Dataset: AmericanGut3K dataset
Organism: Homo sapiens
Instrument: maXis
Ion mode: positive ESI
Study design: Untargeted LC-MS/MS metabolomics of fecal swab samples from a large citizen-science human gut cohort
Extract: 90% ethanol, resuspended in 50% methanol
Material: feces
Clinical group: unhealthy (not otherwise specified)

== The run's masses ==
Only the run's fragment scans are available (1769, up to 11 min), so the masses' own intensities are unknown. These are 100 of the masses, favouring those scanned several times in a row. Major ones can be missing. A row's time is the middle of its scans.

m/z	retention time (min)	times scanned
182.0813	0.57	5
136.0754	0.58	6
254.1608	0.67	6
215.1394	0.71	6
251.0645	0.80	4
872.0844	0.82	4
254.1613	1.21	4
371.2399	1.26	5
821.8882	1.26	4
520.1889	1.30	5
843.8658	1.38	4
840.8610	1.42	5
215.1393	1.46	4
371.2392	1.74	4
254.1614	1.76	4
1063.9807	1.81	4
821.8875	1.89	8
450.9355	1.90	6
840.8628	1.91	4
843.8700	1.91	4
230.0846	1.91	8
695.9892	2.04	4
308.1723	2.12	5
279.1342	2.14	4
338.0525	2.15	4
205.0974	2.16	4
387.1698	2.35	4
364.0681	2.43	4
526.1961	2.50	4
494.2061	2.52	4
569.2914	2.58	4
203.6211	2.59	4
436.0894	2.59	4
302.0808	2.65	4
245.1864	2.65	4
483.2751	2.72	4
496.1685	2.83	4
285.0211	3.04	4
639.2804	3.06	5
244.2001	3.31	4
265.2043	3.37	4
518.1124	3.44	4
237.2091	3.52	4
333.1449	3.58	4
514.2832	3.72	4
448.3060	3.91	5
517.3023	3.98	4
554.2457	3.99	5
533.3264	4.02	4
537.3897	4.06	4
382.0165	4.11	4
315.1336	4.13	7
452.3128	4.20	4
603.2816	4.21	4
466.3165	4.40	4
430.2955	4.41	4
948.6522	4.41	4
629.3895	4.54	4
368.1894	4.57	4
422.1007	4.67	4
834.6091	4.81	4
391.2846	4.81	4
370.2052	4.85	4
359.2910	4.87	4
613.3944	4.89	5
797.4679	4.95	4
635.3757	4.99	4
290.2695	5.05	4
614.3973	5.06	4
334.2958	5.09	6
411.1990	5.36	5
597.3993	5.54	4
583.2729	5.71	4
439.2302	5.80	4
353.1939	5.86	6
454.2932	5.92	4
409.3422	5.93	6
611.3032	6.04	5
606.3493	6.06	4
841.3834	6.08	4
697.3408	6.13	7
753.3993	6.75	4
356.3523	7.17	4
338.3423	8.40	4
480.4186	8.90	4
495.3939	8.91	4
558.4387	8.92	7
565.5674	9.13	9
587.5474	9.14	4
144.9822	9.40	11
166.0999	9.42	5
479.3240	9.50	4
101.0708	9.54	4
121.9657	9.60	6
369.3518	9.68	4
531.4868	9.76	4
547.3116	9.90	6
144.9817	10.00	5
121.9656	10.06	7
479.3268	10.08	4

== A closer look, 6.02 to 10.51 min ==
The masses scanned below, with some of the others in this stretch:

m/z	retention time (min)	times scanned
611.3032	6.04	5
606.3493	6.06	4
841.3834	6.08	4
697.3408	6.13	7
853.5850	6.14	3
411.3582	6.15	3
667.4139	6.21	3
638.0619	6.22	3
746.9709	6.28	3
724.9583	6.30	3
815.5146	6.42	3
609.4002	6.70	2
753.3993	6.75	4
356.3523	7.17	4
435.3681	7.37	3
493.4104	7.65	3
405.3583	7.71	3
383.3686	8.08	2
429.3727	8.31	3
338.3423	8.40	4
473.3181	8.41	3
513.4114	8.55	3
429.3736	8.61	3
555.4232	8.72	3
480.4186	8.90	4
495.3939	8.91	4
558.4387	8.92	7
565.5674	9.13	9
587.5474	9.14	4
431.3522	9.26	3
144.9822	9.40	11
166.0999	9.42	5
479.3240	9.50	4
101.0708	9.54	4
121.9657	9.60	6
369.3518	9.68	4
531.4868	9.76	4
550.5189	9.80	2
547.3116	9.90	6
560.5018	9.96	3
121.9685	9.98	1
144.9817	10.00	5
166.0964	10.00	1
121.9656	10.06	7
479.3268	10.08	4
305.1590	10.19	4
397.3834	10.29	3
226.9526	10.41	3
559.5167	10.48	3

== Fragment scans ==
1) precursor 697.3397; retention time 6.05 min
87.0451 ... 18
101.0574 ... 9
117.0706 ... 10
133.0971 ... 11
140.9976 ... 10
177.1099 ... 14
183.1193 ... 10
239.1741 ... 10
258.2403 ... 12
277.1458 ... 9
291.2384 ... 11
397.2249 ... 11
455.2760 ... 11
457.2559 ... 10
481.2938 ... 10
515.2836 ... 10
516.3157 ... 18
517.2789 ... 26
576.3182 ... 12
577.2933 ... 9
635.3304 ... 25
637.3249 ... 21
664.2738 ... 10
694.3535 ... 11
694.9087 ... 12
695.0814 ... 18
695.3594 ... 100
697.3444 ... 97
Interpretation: Best ion formula, uncertain: C33H54NaO14+. This scan alone may not settle the call.

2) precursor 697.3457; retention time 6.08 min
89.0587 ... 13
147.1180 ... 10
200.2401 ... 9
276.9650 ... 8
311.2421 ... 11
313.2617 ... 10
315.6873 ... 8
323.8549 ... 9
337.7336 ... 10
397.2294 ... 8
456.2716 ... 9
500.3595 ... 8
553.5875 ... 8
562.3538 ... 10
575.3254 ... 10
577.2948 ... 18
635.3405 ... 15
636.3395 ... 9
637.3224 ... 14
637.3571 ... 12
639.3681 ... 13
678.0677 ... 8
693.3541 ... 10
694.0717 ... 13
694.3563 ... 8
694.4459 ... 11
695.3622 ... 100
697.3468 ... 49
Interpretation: Precursor loses C2H4O2 to 637.3224. Formula: undetermined. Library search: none.

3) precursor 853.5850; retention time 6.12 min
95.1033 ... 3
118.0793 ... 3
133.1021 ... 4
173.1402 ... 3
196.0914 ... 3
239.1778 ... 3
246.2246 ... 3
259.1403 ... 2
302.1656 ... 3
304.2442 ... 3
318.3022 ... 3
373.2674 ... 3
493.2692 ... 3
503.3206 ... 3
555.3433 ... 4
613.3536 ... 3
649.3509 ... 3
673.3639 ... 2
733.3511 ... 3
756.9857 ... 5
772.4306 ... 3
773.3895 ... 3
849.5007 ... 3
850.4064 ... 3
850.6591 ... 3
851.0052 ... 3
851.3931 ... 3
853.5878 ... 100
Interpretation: Best ion formula, uncertain: C42H86NaO15+. This ion alone may not settle the call.

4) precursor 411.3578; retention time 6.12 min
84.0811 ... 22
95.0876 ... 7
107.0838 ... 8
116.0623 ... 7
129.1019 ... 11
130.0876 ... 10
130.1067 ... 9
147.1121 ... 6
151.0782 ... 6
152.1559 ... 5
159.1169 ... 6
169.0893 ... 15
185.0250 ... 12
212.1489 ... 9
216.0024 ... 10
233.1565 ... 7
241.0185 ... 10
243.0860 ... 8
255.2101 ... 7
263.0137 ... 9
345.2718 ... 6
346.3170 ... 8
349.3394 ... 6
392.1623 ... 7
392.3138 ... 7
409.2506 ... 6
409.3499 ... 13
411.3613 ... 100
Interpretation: By mass alone: 159.1169 C12H15+, 147.1121 C6H15N2O2+, 129.1019 C6H13N2O+, 84.0811 C5H10N+. Often a marker: 84.0811 (lysine or pipecolate immonium); isomers are possible. Formula: undetermined. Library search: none.

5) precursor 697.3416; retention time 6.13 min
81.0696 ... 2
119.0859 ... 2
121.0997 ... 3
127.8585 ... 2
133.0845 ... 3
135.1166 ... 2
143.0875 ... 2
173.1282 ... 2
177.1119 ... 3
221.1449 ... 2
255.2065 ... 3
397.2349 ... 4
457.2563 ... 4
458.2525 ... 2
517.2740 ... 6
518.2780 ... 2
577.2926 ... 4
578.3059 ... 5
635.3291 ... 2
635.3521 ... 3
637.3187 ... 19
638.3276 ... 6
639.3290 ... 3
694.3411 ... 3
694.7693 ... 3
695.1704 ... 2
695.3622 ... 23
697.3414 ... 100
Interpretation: Precursor loses C2H4O2 to 637.3187. Best ion formula, uncertain: C33H54NaO14+. This scan alone may not settle the call.

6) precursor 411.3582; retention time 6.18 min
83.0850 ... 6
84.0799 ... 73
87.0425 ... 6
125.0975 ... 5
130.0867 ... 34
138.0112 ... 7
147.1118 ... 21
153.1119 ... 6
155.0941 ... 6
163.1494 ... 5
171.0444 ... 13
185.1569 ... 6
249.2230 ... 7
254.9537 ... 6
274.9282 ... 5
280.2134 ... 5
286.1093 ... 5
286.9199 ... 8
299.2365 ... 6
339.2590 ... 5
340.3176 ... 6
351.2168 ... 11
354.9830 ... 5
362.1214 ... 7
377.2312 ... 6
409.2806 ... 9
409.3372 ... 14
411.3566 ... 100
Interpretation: Fragments: 147.1118 C6H15N2O2+, 130.0867 C6H12NO2+, 84.0799 C5H10N+, 83.0850 C6H11+. C24H47N2O3+; most likely C24H46N2O3 as [M+H]+. No structure assigned. Confidence 0.96. Likely class: Carboxylic acids and derivatives.

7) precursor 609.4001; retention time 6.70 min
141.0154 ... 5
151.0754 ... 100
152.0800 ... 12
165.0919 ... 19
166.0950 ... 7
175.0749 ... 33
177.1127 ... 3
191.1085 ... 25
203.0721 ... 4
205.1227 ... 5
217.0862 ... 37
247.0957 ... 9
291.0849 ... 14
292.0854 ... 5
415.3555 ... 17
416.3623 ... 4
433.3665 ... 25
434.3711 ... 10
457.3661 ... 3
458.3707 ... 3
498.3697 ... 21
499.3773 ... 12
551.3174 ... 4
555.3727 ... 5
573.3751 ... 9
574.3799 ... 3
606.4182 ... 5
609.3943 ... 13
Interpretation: Precursor loses C6H8O6 to 433.3665. Peaks explained: 217.0862 C13H13O3+, 175.0749 C11H11O2+, 151.0754 C9H11O2+. C34H57O9+; most likely C34H56O9 as [M+H]+. No structure assigned. Confidence 0.87. Likely class: Prenol lipids.

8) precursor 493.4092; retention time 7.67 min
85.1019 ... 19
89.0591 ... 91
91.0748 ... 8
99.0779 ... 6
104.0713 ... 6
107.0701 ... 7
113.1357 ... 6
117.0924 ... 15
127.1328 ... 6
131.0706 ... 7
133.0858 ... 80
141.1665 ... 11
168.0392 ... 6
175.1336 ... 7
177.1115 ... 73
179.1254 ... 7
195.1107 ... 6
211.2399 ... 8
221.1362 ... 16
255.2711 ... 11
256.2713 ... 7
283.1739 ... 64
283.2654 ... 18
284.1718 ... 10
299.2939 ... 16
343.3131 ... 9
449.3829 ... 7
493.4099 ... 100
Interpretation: Fragments: 299.2939 C19H39O2+, 175.1336 C9H19O3+, 131.0706 C6H11O3+, 107.0701 C4H11O3+, 91.0748 C4H11O2+, 85.1019 C6H13+. C27H57O7+; most likely C27H56O7 as [M+H]+. No structure assigned. Confidence 0.94. Likely class: Organooxygen compounds.
Possible structures for C27H56O7 [M+H]+ (probability):
CCCCCCCCCCCCCCCOCCOCCOCCOCCOCCOCCO: 45%
CC(C)CCCC(C)CCCC(C)CCOCCOCCOCCOCCOCCOCCO: 4%
none of these: 51%

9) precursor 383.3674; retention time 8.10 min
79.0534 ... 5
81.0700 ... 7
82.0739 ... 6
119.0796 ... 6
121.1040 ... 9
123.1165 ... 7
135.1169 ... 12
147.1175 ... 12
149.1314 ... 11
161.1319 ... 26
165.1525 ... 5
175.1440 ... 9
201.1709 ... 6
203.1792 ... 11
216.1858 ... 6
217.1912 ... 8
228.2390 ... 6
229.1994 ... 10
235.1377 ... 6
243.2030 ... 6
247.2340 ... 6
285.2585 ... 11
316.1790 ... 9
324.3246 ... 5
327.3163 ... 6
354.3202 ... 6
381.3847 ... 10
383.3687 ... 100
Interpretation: Assigned ions: 161.1319 C12H17+, 147.1175 C11H15+, 135.1169 C10H15+. The ion is C28H47+.

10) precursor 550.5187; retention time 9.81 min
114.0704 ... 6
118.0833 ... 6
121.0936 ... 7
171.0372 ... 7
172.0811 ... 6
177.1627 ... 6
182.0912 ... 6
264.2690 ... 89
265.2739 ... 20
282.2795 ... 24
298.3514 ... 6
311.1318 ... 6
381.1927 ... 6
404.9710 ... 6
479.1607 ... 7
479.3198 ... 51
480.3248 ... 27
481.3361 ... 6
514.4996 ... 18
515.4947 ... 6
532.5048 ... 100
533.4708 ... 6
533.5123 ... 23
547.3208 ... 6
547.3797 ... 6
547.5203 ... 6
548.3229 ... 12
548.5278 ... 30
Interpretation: Peaks explained: 514.4996 C35H64NO+, 282.2795 C18H36NO+, 264.2690 C18H34N+. ceramide; Cer 18:1;O2/17:1; C35H67NO3; [M+H]+.

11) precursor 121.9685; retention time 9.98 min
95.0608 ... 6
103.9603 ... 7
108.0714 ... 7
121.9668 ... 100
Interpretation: Likely inorganic or metal-containing ion. This scan alone may not settle the call. Confidence 0.66.

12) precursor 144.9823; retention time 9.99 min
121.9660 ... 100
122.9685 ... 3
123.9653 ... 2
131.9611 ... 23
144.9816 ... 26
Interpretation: Likely inorganic or metal-containing ion. Confidence 0.80.

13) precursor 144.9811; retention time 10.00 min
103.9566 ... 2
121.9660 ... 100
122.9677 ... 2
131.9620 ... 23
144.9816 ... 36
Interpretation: Likely inorganic or metal-containing ion. Confidence 0.80.

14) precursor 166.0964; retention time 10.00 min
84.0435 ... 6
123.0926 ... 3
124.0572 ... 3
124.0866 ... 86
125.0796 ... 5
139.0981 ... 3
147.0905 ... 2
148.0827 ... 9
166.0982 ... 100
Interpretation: Precursor loses C2H2O to 124.0866. By mass alone: 124.0866 C6H10N3+. Formula: undetermined. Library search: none.

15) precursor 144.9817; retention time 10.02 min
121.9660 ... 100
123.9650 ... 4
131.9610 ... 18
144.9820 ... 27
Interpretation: Likely inorganic or metal-containing ion. Confidence 0.80.

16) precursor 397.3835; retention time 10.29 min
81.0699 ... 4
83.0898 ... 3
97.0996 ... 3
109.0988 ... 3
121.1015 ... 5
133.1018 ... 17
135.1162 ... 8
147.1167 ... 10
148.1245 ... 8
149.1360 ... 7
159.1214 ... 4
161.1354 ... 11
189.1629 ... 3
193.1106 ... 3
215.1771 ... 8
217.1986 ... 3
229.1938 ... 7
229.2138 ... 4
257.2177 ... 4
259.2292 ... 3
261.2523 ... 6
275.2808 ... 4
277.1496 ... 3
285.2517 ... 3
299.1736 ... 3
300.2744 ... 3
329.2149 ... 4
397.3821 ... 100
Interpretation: Assigned product ions: 147.1167 C11H15+, 133.1018 C10H13+. Best ion formula, uncertain: C29H49+.

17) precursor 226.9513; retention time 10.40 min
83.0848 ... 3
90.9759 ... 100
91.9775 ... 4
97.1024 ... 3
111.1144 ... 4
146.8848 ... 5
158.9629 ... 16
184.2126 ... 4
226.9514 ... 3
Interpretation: Likely salt cluster ion. Confidence 0.97.

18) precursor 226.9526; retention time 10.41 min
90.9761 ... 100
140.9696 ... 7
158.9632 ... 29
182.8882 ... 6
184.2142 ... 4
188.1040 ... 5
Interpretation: Likely salt cluster ion. Confidence 0.65.

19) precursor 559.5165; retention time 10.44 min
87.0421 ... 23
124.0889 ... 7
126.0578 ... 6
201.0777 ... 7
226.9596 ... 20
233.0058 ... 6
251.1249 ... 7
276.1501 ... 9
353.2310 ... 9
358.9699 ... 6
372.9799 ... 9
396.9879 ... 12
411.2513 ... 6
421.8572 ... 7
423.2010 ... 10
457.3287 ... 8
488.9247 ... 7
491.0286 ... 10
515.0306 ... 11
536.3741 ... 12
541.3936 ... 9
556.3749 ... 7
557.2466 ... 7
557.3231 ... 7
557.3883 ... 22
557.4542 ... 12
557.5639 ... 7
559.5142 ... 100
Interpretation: Best ion formula, uncertain: C34H68N2NaO2+. This ion alone may not settle the call.

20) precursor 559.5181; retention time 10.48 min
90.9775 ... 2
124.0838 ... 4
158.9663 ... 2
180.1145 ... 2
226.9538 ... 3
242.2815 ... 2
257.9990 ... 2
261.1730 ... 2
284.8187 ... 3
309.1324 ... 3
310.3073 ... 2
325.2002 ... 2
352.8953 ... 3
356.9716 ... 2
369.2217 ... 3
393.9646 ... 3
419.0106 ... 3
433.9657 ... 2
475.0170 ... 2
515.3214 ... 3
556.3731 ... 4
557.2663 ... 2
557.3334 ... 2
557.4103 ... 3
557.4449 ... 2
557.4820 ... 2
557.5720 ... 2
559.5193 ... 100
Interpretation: Best ion formula, uncertain: C34H68N2NaO2+. This ion alone may not settle the call.

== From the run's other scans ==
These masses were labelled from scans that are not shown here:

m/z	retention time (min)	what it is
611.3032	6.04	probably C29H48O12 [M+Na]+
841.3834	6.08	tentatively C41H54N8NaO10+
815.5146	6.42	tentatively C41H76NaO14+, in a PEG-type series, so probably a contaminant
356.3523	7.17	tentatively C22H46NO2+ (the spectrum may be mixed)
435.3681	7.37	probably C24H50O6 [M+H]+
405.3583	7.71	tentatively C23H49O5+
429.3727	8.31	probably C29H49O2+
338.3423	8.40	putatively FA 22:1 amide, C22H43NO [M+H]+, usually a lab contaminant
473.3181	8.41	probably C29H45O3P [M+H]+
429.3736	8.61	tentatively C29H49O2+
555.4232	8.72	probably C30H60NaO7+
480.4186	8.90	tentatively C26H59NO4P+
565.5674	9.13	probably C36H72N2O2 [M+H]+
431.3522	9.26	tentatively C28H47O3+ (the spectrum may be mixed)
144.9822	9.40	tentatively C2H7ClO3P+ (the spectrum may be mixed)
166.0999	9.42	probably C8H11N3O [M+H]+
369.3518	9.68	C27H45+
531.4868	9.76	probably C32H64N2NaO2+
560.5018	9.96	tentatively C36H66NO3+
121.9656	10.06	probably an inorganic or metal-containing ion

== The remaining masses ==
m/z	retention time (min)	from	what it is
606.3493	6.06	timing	probably [M+NH4]+ of the molecule that gives 611.3032 (C29H48O12)
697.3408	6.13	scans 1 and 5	tentatively C33H54NaO14+
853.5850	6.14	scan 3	tentatively C42H86NaO15+
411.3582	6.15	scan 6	probably C24H46N2O3 [M+H]+
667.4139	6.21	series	likely an ethoxylated polymer, in a series 44.026 Da apart in neutral mass
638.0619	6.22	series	likely an ethoxylated polymer, in a series 44.026 Da apart in neutral mass
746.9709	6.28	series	likely an ethoxylated polymer, in a series 44.026 Da apart in neutral mass
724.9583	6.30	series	likely an ethoxylated polymer, in a series 44.026 Da apart in neutral mass
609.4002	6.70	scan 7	probably C34H56O9 [M+H]+
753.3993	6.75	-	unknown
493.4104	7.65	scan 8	probably C27H56O7 [M+H]+
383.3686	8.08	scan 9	probably C28H47+
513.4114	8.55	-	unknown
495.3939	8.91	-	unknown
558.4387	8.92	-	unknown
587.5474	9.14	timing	probably [M+Na]+ of the molecule that gives 565.5674 (C36H72N2O2)
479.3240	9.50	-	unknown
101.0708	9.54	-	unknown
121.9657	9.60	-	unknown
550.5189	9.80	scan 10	Cer 18:1;O2/17:1, C35H67NO3 [M+H]+
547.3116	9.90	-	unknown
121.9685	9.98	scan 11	probably an inorganic or metal-containing ion
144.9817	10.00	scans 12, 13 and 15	probably an inorganic or metal-containing ion
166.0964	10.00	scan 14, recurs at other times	unknown (perhaps background, or a peak's tail)
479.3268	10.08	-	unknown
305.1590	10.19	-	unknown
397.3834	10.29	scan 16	tentatively C29H49+
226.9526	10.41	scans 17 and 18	probably a salt cluster ion
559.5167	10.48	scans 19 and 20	tentatively C34H68N2NaO2+

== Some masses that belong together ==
- At 6.04 min, 2 masses probably come from one molecule, C29H48O12: 611.3032 [M+Na]+ and 606.3493 [M+NH4]+.
- At 9.13 min, 2 masses probably come from one molecule, C36H72N2O2: 565.5674 [M+H]+ and 587.5474 [M+Na]+.